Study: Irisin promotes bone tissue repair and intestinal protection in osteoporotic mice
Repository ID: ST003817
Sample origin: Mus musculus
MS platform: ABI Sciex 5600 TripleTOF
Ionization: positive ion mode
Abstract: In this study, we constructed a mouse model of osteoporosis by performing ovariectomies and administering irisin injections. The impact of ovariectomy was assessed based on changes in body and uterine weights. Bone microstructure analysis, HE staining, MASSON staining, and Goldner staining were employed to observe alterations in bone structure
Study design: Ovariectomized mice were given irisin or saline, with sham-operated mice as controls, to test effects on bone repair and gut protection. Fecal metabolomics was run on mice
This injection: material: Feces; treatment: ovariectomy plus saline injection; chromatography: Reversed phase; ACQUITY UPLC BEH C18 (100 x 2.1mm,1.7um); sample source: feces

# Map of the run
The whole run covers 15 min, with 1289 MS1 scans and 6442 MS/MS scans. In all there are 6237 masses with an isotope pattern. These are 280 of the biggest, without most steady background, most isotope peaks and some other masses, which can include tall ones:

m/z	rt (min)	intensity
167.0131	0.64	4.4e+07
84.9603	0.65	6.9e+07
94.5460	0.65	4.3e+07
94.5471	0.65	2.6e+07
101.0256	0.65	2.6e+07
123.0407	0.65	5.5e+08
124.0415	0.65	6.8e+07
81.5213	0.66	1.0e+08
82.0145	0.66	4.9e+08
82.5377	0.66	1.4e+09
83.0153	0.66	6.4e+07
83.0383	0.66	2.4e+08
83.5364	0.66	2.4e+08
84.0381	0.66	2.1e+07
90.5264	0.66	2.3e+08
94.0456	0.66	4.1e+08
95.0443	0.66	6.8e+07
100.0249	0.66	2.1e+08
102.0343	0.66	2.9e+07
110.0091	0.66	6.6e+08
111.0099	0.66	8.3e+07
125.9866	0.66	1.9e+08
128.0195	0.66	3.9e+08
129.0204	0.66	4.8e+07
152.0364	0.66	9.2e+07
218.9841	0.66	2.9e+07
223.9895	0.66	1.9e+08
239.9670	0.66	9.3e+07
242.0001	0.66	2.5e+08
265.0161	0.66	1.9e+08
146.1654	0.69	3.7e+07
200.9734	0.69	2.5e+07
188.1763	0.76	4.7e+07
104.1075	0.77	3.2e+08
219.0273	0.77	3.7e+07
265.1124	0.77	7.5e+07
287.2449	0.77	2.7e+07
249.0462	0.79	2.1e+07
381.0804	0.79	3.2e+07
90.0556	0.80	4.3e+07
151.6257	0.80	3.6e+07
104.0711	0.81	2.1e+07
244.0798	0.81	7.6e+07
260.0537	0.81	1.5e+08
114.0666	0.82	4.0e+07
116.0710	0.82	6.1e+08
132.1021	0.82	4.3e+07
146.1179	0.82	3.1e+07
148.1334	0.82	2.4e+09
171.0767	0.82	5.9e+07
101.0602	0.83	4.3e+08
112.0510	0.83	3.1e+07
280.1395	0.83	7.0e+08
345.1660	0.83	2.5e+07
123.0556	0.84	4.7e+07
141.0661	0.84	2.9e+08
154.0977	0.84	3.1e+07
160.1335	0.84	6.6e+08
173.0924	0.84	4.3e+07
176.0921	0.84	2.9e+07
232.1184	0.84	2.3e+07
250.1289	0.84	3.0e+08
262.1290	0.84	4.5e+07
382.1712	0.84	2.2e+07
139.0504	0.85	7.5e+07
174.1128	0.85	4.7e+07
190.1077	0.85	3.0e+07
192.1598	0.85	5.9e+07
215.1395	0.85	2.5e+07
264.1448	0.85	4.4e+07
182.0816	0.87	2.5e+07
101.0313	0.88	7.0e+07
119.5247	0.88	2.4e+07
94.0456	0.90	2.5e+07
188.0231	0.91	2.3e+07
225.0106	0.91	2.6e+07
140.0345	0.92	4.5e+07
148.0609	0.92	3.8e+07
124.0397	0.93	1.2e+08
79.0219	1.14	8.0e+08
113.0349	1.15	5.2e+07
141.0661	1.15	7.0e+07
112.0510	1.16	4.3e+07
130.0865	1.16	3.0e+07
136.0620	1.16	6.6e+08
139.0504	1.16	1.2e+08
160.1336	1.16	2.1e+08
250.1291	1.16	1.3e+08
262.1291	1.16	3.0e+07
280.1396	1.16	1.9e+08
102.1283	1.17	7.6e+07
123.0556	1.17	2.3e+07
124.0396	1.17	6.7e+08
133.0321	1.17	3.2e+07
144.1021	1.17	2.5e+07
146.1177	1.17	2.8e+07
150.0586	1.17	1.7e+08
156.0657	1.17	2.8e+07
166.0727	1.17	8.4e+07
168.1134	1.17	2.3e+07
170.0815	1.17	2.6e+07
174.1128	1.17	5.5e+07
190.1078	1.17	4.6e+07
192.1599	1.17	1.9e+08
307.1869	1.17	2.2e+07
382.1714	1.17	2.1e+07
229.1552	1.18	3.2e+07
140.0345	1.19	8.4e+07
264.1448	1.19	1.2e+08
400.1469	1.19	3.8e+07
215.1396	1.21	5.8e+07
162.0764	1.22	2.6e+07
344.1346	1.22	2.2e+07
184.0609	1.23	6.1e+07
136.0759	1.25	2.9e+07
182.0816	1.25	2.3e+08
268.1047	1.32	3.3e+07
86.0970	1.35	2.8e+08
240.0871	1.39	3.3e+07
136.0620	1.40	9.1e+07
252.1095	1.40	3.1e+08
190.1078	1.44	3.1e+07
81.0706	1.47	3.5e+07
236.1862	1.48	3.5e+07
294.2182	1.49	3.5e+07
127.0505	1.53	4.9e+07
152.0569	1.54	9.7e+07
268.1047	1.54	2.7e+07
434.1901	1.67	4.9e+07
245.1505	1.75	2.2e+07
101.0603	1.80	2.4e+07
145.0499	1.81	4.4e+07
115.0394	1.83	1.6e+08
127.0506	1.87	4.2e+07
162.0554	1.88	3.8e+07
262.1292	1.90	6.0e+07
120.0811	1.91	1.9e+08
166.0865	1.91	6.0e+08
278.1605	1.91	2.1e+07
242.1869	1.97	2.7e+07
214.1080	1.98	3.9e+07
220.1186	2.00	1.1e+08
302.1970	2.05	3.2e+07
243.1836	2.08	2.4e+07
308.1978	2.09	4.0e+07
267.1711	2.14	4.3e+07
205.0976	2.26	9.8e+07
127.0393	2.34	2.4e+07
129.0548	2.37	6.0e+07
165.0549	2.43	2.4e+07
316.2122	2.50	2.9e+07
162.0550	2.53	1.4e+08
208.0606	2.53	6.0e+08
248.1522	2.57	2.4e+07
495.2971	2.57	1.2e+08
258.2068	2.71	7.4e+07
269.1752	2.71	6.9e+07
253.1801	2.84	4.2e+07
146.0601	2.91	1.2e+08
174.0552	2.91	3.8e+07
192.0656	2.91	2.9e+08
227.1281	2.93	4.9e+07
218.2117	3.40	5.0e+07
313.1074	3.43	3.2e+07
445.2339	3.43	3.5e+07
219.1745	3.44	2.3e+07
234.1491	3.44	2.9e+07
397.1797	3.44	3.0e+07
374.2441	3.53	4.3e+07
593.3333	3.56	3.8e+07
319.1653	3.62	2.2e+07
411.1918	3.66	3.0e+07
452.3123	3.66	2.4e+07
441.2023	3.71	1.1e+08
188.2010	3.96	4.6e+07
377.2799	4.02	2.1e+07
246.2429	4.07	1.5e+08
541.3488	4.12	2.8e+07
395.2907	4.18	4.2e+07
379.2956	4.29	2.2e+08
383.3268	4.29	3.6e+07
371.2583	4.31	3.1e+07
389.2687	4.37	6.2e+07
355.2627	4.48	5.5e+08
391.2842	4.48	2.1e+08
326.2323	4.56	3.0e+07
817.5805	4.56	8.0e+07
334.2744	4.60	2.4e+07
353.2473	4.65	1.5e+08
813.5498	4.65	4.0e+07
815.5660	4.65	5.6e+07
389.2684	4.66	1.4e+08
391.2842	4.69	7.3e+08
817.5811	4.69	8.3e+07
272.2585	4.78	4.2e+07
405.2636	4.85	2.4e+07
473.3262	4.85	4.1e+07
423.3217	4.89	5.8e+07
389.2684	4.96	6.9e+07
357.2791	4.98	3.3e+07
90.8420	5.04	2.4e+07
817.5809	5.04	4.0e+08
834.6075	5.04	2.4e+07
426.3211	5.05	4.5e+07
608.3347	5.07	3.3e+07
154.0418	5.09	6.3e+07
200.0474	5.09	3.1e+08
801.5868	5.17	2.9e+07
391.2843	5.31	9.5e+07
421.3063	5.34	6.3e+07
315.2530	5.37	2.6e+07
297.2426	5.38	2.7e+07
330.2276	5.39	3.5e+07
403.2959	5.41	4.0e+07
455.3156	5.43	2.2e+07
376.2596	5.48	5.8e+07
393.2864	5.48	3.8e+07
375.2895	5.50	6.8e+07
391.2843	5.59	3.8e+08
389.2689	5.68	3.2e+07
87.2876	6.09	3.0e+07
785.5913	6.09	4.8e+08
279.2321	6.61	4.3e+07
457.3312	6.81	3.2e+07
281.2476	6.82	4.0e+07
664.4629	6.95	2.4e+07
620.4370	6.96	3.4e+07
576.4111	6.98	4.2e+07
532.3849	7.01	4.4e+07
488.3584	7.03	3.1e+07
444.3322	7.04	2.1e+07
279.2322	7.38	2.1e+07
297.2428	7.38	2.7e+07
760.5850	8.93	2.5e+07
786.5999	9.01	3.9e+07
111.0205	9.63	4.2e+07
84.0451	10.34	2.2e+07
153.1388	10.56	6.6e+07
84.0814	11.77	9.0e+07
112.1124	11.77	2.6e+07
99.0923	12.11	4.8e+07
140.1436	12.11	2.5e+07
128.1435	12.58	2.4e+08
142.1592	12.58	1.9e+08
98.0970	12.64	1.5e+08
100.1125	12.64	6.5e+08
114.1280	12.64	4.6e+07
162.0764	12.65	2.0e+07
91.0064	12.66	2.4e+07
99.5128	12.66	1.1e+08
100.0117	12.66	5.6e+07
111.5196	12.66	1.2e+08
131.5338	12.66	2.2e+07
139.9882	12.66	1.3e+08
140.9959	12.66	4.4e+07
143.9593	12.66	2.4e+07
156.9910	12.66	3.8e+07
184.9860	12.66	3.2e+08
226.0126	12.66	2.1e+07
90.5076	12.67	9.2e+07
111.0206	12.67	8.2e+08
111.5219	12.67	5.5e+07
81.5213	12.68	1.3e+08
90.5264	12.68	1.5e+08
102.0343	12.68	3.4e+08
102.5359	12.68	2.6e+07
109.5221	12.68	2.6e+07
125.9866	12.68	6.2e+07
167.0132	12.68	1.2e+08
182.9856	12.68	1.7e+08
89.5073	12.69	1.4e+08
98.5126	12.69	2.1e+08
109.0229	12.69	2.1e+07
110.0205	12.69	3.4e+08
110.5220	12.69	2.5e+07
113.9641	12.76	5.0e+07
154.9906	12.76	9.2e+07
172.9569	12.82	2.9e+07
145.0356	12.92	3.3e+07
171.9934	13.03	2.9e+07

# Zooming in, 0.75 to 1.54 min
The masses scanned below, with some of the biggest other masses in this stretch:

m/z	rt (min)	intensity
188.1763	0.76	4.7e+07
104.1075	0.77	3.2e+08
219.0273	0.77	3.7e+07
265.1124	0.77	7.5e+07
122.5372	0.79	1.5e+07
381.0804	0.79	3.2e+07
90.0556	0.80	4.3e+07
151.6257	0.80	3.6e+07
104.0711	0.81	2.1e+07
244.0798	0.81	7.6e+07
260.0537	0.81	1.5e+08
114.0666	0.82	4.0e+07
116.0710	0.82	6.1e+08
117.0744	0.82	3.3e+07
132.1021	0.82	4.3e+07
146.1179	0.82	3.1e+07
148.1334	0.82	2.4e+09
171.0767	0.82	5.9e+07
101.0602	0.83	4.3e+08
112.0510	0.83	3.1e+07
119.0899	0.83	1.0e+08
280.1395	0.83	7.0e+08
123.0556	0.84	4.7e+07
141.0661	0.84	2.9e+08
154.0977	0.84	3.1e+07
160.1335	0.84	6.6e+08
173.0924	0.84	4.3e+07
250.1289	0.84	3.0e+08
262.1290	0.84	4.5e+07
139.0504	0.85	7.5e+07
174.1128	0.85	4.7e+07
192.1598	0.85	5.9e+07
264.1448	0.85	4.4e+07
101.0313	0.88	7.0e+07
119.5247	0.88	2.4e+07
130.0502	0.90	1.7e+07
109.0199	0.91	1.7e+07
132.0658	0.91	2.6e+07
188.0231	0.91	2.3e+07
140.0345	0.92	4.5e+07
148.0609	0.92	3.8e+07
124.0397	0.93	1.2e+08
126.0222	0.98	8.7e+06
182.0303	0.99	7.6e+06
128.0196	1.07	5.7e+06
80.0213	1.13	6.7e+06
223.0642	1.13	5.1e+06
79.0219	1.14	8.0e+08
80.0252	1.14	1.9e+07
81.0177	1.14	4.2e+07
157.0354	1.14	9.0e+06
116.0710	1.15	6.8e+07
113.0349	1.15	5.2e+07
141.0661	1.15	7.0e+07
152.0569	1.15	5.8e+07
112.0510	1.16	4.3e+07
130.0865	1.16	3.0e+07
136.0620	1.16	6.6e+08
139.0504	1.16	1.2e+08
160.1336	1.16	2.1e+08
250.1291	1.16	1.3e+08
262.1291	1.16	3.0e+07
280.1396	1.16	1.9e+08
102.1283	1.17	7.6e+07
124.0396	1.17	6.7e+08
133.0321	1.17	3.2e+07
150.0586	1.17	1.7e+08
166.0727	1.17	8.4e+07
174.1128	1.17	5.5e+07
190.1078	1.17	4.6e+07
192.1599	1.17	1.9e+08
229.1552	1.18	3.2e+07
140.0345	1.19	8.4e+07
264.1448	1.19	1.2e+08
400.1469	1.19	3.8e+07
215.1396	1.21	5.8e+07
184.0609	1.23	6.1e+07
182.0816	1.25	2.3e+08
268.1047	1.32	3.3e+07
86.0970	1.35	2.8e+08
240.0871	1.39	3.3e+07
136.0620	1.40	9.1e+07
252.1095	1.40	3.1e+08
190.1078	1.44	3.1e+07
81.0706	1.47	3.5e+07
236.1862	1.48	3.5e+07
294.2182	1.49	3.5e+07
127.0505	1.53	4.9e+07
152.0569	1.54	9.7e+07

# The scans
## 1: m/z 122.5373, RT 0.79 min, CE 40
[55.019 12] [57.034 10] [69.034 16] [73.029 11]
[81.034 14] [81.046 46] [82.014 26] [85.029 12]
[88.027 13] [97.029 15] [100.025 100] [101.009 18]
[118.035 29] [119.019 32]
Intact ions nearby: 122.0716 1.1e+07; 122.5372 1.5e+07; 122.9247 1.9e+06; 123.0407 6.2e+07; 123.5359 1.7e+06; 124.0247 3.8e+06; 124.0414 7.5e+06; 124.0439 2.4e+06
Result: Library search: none. No confident formula. The spectrum may be mixed.

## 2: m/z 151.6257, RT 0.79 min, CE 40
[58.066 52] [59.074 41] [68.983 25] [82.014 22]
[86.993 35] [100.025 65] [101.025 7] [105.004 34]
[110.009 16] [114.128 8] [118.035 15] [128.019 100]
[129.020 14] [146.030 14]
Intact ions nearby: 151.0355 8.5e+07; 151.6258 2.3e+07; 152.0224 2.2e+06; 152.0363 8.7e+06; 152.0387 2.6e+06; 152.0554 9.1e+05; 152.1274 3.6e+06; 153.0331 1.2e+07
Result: Likely multiply charged ion. Another ion of the same compound would help confirm this. Estimated probability 0.90. The spectrum may be mixed.

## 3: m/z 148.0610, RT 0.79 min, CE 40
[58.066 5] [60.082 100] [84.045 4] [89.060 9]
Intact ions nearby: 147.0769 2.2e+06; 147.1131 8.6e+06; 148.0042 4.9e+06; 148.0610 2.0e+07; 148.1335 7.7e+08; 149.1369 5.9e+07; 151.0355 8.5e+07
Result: Likely glutamic acid, NC(CCC(=O)O)C(=O)O (C5H9NO4, [M+H]+). Estimated probability 0.88. Class: Carboxylic acids and derivatives. The spectrum may be mixed.
Annotated peaks: 89.060 C4H9O2+ loss of CHNO2; 84.045 C4H6NO+ loss of CH2O2 + H2O; 60.082 C3H10N+ loss of C2O4; 58.066 C3H8N+ loss of C2H2O4
Ranked candidates for C5H9NO4 [M+H]+: glutamic acid, NC(CCC(=O)O)C(=O)O: 0.88; other: 0.12

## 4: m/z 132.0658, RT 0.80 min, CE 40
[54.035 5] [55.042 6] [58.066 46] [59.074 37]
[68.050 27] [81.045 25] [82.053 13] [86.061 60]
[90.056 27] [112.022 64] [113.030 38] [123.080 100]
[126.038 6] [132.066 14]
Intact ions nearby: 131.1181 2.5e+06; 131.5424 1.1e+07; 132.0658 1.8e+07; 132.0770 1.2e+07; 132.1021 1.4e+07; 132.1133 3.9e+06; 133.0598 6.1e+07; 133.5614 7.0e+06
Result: Ion formula probably C5H10NO3+. The spectrum may be mixed.

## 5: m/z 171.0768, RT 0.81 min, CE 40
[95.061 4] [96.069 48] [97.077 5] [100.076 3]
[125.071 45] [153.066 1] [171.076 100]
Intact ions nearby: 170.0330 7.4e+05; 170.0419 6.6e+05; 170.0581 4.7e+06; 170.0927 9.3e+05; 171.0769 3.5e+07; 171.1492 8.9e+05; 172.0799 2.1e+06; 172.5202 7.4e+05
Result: Tentatively 1-methyl-5-imidazolelactic acid, Cn1cncc1CC(O)C(=O)O (C7H10N2O3, [M+H]+). Estimated probability 0.64. Class: Azoles.
Annotated peaks: 171.076 precursor; 125.071 C6H9N2O+ loss of CH2O2; 100.076 C5H10NO+ loss of C2HNO2; 97.077 C5H9N2+ loss of C2H2O3; 95.061 C5H7N2+ loss of C2H4O3
Ranked candidates for C7H10N2O3 [M+H]+: 1-methyl-5-imidazolelactic acid, Cn1cncc1CC(O)C(=O)O: 0.64; other: 0.36

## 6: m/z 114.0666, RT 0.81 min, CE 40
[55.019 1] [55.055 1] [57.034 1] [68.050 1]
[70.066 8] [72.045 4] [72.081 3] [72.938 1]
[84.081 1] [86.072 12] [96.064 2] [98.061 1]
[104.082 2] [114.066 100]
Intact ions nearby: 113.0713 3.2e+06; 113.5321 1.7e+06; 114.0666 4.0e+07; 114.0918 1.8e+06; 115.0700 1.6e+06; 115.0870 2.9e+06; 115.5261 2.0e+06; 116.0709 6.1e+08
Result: Ion formula C4H8N3O+; adduct and structure open. Estimated probability 0.96.
Annotated peaks: 114.066 precursor; 86.072 C3H8N3+ loss of CO; 72.045 C3H6NO+ loss of CH2N2; 57.034 C3H5O+ loss of CH3N3; 55.019 C3H3O+ loss of CH5N3

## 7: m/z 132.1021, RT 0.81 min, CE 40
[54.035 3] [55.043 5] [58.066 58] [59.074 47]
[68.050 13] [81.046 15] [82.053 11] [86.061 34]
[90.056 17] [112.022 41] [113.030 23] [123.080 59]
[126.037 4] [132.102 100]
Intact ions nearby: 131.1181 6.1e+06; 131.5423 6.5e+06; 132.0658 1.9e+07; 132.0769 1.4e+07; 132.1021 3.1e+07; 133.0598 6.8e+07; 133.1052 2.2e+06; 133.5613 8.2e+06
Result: Ion formula C6H14NO2+; adduct and structure open. Estimated probability 1.00. The spectrum may be mixed.
Annotated peaks: 132.102 precursor; 90.056 C3H8NO2+ loss of C3H6; 86.061 C4H8NO+ loss of C2H6O; 68.050 C4H6N+; 58.066 C3H8N+ loss of C3H6O2; 54.035 C3H4N+

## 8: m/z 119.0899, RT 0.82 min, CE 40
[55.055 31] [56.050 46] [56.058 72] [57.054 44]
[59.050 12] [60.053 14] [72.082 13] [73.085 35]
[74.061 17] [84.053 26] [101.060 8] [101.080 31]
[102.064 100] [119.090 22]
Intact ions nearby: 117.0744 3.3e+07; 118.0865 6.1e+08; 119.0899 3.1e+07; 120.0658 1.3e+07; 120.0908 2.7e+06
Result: Ion formula C5H12NO2+; adduct and structure open. What was isolated is the M+1 isotope of that ion.

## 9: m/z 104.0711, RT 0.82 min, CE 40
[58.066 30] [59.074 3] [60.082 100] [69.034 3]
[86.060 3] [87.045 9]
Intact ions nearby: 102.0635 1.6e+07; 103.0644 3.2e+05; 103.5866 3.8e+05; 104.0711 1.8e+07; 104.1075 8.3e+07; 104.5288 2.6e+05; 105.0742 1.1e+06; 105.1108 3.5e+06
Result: Likely formula C4H9NO2 ([M+H]+, ion C4H10NO2+). Estimated probability 0.74. The spectrum may be mixed.
Annotated peaks: 87.045 C4H7O2+ loss of NH3; 60.082 C3H10N+ loss of CO2; 58.066 C3H8N+ loss of CH2O2

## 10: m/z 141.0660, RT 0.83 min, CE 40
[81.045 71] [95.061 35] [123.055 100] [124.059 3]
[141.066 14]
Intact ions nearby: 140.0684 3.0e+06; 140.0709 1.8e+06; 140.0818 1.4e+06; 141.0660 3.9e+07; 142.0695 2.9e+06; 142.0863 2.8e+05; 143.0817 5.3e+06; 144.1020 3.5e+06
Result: Tentatively imidazole propionate, O=C(O)CCc1c[nH]cn1 (C6H8N2O2, [M+H]+). Estimated probability 0.53.
Annotated peaks: 141.066 precursor; 123.055 C6H7N2O+ loss of H2O; 95.061 C5H7N2+ loss of CH2O2; 81.045 C4H5N2+ loss of C2H4O2
Ranked candidates for C6H8N2O2 [M+H]+: imidazole propionate, O=C(O)CCc1c[nH]cn1: 0.53; 2-(1,2-dihydropyrazin-2-yl)acetic acid, O=C(O)CC1C=NC=CN1: 0.05; other: 0.42

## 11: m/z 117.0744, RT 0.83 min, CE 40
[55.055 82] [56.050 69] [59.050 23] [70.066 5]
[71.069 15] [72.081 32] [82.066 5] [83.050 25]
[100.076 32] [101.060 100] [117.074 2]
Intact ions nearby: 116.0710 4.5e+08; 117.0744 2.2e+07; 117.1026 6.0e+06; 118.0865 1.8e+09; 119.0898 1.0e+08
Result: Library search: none. No confident formula. Losses from the precursor: CH2O2 to 71.069. Low-mass fragments fit 55.055 C4H7+.

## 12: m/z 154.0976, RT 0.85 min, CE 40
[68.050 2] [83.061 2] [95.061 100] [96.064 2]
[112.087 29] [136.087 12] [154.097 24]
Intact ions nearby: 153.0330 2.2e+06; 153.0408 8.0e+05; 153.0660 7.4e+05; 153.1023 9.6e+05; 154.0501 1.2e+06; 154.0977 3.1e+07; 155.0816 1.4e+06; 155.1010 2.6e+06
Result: Putatively N-Acetylhistamine (C7H11N3O, [M+H]+): CC(O)=NCCc1cnc[nH]1 Isomers are not excluded. Class: Organic acids and derivatives > Carboxylic acids and derivatives.
Annotated peaks: 154.097 precursor; 136.087 C7H10N3+ loss of H2O; 112.087 C5H10N3+ loss of C2H2O; 95.061 C5H7N2+ (*CCc1cnc[nH]1); 83.061 C4H7N2+ (*Cc1cnc[nH]1); 68.050 C4H6N+ loss of C3H6N2O

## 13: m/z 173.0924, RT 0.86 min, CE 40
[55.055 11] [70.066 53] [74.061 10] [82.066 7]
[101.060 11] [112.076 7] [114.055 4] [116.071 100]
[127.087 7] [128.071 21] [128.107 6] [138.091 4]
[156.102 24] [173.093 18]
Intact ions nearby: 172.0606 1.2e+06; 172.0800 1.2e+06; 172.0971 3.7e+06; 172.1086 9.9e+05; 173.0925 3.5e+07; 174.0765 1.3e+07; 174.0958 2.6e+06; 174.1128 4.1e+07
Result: [M+H]+ of C7H12N2O3; probably Glycyl-L-proline, NCC(=O)N1CCCC1C(=O)O or a near isomer. Estimated probability 0.83. Class: Carboxylic acids and derivatives.
Annotated peaks: 173.093 precursor; 128.071 C6H10NO2+ loss of CH3NO; 127.087 C6H11N2O+ loss of CH2O2; 116.071 C5H10NO2+ loss of C2H3NO; 114.055 C5H8NO2+ loss of C2H5NO; 112.076 C6H10NO+ loss of CH3NO2; 101.060 C5H9O2+ loss of C2H4N2O; 82.066 C5H8N+ loss of C2H5NO3; 74.061 C3H8NO+ loss of C4H5NO2; 70.066 C4H8N+; 55.055 C4H7+

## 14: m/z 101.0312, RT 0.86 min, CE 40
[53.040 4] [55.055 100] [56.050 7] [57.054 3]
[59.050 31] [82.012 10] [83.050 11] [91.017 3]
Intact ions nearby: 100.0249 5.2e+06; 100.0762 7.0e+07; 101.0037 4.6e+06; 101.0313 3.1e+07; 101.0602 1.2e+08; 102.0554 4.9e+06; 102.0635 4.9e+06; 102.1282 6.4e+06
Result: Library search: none. No confident formula. Low-mass fragments fit 56.050 C3H6N+, 55.055 C4H7+. The spectrum may be mixed.

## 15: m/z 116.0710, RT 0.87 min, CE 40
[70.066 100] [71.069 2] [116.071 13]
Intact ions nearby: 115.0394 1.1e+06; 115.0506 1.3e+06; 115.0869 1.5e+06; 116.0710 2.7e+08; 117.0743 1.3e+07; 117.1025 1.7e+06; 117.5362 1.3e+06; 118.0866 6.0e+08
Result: Ion formula C5H10NO2+; adduct and structure open. Estimated probability 1.00. Class: Carboxylic acids and derivatives. May be an in-source fragment.
Annotated peaks: 116.071 precursor; 70.066 C4H8N+ loss of CH2O2

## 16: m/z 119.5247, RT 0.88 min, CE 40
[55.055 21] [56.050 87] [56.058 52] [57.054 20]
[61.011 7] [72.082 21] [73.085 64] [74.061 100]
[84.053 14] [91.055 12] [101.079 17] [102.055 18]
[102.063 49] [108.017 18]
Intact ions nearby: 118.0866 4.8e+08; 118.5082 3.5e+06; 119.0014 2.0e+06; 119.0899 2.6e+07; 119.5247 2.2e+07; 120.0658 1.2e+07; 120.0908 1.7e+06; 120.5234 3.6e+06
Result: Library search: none. No confident formula. The spectrum may be mixed.

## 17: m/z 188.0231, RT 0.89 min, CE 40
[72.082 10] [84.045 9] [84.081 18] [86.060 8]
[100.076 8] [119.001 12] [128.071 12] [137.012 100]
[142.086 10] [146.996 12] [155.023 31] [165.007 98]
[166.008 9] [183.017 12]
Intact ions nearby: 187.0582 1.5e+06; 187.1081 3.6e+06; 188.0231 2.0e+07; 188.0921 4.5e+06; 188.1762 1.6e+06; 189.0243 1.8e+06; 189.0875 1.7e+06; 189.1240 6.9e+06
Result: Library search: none. No confident formula. Low-mass fragments fit 84.045 C4H6NO+.

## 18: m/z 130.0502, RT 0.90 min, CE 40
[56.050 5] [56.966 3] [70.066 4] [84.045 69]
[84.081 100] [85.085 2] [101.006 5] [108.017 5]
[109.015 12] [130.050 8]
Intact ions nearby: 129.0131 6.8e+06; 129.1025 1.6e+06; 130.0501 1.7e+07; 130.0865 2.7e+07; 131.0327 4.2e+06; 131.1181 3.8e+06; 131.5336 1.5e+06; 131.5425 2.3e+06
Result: Ion formula C5H8NO3+; adduct and structure open. The spectrum may be mixed.

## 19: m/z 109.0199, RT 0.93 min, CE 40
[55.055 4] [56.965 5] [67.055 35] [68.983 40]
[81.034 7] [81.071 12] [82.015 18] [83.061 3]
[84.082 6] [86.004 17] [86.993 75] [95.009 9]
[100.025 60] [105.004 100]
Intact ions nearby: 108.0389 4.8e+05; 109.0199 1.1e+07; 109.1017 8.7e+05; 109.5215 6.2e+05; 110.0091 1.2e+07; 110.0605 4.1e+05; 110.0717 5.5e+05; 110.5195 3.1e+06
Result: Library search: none. No confident formula.

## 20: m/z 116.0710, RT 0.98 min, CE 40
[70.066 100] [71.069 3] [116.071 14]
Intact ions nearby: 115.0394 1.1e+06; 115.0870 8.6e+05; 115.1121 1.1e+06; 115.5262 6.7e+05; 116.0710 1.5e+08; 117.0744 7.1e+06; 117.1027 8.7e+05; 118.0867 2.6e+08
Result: Ion formula C5H10NO2+; adduct and structure open. Estimated probability 1.00. Class: Carboxylic acids and derivatives. May be an in-source fragment.
Annotated peaks: 116.071 precursor; 70.066 C4H8N+ loss of CH2O2

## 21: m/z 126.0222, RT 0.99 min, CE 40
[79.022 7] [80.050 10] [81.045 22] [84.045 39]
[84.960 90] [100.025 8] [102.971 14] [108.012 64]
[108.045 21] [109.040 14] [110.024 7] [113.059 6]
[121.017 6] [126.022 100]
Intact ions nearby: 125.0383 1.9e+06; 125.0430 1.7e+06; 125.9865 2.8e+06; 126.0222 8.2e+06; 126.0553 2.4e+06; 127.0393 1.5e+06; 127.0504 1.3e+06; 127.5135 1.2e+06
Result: Ion formula C2H8NO3S+; adduct and structure open.

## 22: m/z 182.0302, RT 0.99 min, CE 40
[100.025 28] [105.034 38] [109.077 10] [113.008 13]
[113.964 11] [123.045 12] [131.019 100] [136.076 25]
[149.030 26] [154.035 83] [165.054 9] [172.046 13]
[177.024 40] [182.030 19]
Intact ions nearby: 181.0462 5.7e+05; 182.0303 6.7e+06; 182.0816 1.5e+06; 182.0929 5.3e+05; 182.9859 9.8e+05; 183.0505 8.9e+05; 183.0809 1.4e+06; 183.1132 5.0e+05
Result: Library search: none. No confident formula. Losses from the precursor: CO to 154.035.

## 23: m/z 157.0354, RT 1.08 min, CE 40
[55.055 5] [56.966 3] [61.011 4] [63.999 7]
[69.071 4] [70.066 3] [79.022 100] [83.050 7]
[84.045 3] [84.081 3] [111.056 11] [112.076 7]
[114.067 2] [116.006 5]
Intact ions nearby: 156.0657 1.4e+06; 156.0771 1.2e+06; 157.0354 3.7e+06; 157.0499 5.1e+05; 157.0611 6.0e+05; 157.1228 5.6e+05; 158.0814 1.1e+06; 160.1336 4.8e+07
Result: Likely Dimethyl sulfoxide, C[S+](C)[O-] (C2H6OS, [2M+H]+). Another ion of the same compound would help confirm this. Estimated probability 0.72.
Annotated peaks: 79.022 C2H7OS+ loss of C2H6OS; 55.055 C4H7+

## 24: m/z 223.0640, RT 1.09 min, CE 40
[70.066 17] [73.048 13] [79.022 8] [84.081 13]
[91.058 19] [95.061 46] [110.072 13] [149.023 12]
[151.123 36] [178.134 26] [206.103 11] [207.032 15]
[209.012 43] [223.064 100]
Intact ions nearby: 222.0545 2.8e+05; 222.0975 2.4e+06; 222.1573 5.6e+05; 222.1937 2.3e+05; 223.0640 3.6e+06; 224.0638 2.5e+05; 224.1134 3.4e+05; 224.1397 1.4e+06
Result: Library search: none. No confident formula. Low-mass fragments fit 110.072 C5H8N3+, 95.061 C5H7N2+, 84.081 C5H10N+, 70.066 C4H8N+. Possible markers: 110.072 (histidine immonium), 84.081 (lysine or pipecolate immonium), 70.066 (proline immonium).

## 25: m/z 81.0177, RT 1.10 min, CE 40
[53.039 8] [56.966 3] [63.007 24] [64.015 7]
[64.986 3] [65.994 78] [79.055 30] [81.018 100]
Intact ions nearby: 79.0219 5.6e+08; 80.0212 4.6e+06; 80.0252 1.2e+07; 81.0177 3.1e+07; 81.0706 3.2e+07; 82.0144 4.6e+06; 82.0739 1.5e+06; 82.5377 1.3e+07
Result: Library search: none. No confident formula. Losses from the precursor: H2O to 63.007. The spectrum may be mixed.

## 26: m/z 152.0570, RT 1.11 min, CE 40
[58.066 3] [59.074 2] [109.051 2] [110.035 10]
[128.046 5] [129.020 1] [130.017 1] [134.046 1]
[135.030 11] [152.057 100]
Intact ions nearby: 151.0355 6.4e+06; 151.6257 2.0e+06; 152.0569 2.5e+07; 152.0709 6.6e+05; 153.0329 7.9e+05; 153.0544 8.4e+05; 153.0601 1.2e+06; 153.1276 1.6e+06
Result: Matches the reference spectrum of guanine. Formula C5H5N5O, ion [M+H]+, structure Nc1nc(=O)c2[nH]cnc2[nH]1. Compound class: Organoheterocyclic compounds / Imidazopyrimidines.
Annotated peaks: 152.057 precursor; 135.030 C5H3N4O+ loss of NH3; 134.046 C5H4N5+ loss of H2O; 110.035 C4H4N3O+ loss of CH2N2; 109.051 C4H5N4+ loss of HNCO

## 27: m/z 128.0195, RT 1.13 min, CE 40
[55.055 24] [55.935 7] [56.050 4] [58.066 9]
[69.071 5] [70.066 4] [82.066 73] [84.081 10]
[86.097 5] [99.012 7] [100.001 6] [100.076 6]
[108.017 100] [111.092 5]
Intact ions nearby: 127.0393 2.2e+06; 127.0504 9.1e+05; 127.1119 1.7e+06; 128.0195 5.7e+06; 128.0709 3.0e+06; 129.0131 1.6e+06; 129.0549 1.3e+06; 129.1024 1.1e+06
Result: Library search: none. No confident formula.

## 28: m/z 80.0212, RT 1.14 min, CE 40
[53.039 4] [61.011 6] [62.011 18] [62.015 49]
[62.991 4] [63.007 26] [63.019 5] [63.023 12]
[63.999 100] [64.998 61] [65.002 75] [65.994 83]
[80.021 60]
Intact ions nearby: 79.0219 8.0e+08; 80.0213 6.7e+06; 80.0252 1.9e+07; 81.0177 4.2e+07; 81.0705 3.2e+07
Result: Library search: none. No confident formula. The spectrum may be mixed.

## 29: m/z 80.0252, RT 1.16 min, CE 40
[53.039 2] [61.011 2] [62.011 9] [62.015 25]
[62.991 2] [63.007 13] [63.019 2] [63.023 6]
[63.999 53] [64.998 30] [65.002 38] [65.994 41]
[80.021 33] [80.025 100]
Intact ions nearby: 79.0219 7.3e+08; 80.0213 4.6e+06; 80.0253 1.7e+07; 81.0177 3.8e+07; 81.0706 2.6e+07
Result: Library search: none. No confident formula. Losses from the precursor: H2O to 62.015. Low-mass fragments fit 63.023 C5H3+.

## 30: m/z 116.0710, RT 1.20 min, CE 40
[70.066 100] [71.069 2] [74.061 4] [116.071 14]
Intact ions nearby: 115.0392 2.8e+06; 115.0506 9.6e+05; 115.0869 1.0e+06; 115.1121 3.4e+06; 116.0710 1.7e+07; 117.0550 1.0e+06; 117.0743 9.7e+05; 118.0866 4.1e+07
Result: Ion formula C5H10NO2+; adduct and structure open. Estimated probability 1.00. Class: Carboxylic acids and derivatives. May be an in-source fragment.
Annotated peaks: 116.071 precursor; 70.066 C4H8N+ loss of CH2O2

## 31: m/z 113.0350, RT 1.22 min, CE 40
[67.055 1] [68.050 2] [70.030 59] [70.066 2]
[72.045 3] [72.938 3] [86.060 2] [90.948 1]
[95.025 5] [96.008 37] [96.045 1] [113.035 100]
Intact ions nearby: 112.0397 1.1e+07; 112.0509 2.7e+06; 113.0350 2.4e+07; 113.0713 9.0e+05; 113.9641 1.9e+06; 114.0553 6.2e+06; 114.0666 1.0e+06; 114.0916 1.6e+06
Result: C4H4N2O2, seen as [M+H]+. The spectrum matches Uracil, [nH]1ccc(=O)[nH]c1=O (MSI level 2). A positional isomer or stereoisomer could give the same spectrum.
Annotated peaks: 113.035 precursor; 96.008 C4H2NO2+ loss of NH3; 95.025 C4H3N2O+ loss of H2O; 70.030 C3H4NO+ loss of HNCO

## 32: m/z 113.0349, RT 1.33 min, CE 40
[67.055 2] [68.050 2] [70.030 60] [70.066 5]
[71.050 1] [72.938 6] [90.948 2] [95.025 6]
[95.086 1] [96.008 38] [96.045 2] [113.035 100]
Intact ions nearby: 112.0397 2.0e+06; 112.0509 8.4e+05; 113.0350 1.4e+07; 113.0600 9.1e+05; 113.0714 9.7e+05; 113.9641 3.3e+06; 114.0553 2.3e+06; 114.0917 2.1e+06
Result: Uracil, C4H4N2O2, [M+H]+, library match (level 2). SMILES [nH]1ccc(=O)[nH]c1=O Isomers are not excluded.
Annotated peaks: 113.035 precursor; 96.008 C4H2NO2+ loss of NH3; 95.025 C4H3N2O+ loss of H2O; 70.030 C3H4NO+ loss of HNCO

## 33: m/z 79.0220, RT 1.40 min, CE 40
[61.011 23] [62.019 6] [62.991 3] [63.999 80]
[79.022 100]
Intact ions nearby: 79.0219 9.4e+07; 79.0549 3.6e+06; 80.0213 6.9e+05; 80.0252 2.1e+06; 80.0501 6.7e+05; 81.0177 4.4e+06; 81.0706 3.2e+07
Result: This mass peaks at the same time as that of scan 23, and together they fit one molecule, C2H6OS, as [2M+H]+ there and [M+H]+ here. So this ion is probably C2H7OS+.
Annotated peaks: 79.022 precursor; 61.011 C2H5S+ loss of H2O
Ranked candidates for C2H6OS [M+H]+: Dimethyl sulfoxide, C[S+](C)[O-]: 0.27; 2-Mercaptoethanol, OCCS: 0.04; other: 0.69

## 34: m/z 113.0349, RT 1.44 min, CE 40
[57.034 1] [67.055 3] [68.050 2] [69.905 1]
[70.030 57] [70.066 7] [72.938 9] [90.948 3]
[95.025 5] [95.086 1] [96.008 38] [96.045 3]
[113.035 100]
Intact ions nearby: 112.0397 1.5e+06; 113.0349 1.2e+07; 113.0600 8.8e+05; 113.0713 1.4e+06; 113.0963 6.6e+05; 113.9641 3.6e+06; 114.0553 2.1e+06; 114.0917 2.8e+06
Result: Neutral formula C4H4N2O2 ([M+H]+); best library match Uracil, SMILES O=c1cc[nH]c(=O)[nH]1. Isomers are not excluded. (Organoheterocyclic compounds / Diazines).
Annotated peaks: 113.035 precursor; 96.008 C4H2NO2+ loss of NH3; 95.025 C4H3N2O+ loss of H2O; 70.030 C3H4NO+ loss of HNCO

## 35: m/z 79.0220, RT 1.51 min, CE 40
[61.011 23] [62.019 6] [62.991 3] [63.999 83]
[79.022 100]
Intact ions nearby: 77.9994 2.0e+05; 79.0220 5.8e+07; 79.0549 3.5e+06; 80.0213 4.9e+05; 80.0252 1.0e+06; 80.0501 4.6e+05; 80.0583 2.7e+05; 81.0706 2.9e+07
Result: This mass peaks at the same time as that of scan 23, and together they fit one molecule, C2H6OS, as [2M+H]+ there and [M+H]+ here. That would make the ion C2H7OS+.
Annotated peaks: 79.022 precursor; 61.011 C2H5S+ loss of H2O
Ranked candidates for C2H6OS [M+H]+: Dimethyl sulfoxide, C[S+](C)[O-]: 0.27; 2-Mercaptoethanol, OCCS: 0.04; other: 0.69

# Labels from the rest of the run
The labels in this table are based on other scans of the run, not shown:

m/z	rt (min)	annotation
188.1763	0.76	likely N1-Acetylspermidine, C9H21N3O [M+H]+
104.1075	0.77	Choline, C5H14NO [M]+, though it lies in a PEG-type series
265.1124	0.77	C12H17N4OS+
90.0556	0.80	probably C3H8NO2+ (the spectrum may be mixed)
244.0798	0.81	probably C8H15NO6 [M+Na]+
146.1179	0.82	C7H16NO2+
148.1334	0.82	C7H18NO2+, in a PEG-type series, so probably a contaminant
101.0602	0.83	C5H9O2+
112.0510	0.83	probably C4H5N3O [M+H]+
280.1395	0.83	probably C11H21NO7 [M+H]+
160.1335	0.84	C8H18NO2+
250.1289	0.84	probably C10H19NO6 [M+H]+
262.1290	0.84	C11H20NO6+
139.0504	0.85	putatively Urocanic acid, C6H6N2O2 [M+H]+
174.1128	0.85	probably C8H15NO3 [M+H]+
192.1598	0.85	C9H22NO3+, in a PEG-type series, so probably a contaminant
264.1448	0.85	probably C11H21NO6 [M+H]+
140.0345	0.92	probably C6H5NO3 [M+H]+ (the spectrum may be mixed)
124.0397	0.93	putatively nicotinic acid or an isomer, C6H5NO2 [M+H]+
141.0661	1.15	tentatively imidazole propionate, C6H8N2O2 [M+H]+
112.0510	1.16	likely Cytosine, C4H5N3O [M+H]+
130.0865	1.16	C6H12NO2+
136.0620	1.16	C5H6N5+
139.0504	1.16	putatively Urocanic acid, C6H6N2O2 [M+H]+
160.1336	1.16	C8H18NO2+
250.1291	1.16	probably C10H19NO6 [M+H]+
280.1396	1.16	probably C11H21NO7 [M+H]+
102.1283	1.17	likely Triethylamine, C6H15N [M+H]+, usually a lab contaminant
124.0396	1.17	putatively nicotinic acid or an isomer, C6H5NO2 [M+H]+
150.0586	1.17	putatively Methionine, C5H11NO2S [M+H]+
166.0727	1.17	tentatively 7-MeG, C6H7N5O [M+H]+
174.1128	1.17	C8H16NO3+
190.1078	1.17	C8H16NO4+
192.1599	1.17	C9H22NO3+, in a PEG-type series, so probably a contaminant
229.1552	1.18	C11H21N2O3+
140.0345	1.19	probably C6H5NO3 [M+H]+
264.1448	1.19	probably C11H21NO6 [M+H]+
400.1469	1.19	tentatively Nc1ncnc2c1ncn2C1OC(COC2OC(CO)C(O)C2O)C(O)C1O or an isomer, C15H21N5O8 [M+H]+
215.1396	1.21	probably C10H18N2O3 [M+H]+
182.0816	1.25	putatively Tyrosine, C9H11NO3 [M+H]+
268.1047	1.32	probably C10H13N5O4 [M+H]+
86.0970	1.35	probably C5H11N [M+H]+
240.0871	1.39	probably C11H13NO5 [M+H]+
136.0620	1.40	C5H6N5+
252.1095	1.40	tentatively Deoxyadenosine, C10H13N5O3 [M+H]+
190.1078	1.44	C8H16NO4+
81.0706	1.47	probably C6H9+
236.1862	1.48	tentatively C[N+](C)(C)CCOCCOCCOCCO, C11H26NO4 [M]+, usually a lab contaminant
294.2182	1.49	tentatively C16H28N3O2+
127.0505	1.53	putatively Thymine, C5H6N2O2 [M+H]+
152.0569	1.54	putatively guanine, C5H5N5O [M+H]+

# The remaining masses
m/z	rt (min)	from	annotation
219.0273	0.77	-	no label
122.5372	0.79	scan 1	no label
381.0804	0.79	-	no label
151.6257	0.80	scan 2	probably a multiply charged ion
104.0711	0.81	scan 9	probably C4H9NO2 [M+H]+ (the spectrum may be mixed)
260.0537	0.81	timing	probably [M+K]+ of the molecule that gives 244.0798 (C8H15NO6)
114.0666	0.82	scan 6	C4H8N3O+
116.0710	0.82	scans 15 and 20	C5H10NO2+
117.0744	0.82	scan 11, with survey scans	probably an isotope peak of 116.0710
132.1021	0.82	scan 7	C6H14NO2+ (the spectrum may be mixed)
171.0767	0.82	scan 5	tentatively 1-methyl-5-imidazolelactic acid, C7H10N2O3 [M+H]+
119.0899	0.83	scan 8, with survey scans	probably an isotope peak of 118.0865
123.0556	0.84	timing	probably [M+H-H2O]+ of the molecule that gives 141.0661 (tentatively imidazole propionate)
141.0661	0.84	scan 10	tentatively imidazole propionate, C6H8N2O2 [M+H]+
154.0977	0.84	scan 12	putatively N-Acetylhistamine, C7H11N3O [M+H]+
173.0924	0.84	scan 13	likely Glycyl-L-proline or an isomer, C7H12N2O3 [M+H]+
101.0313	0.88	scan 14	no label
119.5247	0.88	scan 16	no label
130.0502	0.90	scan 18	probably C5H8NO3+ (the spectrum may be mixed)
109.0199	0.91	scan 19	no label
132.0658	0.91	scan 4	tentatively C5H10NO3+ (the spectrum may be mixed)
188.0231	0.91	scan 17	no label
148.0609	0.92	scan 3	likely glutamic acid, C5H9NO4 [M+H]+ (the spectrum may be mixed)
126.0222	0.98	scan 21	probably C2H8NO3S+
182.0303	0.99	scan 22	no label
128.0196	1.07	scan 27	no label
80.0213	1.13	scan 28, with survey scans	probably an isotope peak of 79.0219
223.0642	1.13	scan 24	no label
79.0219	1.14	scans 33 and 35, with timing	probably [M+H]+ of the molecule that gives 157.0354 (likely Dimethyl sulfoxide), usually a lab contaminant
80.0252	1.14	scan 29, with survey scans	probably an isotope peak of 79.0219
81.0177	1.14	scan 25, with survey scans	probably an isotope peak of 79.0219
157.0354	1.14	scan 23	likely Dimethyl sulfoxide, C2H6OS [2M+H]+, usually a lab contaminant
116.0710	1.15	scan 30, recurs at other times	C5H10NO2+ (perhaps background, or a peak's tail)
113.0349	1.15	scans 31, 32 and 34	putatively Uracil, C4H4N2O2 [M+H]+
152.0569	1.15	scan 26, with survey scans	probably an isotope peak of 150.0586, and not the ion that its scan alone suggests
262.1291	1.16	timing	probably [M+H-H2O]+ of the molecule that gives 280.1396 (C11H21NO7)
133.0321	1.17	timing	probably [M+H-NH3]+ of the molecule that gives 150.0586 (putatively Methionine)
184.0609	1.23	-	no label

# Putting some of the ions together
- At 0.81 min, 2 masses probably come from one molecule, C8H15NO6: 244.0798 [M+Na]+ and 260.0537 [M+K]+.
- At 0.84 min, 2 masses probably come from one molecule, tentatively imidazole propionate (C6H8N2O2): 141.0661 [M+H]+ and 123.0556 [M+H-H2O]+.
- At 1.14 min, 2 masses probably come from one molecule, likely Dimethyl sulfoxide (C2H6OS), usually a lab contaminant: 157.0354 [2M+H]+ and 79.0219 [M+H]+.
- At 1.16 min, 2 masses probably come from one molecule, C11H21NO7: 280.1396 [M+H]+ and 262.1291 [M+H-H2O]+.
- At 1.17 min, 2 masses probably come from one molecule, putatively Methionine (C5H11NO2S): 150.0586 [M+H]+ and 133.0321 [M+H-NH3]+.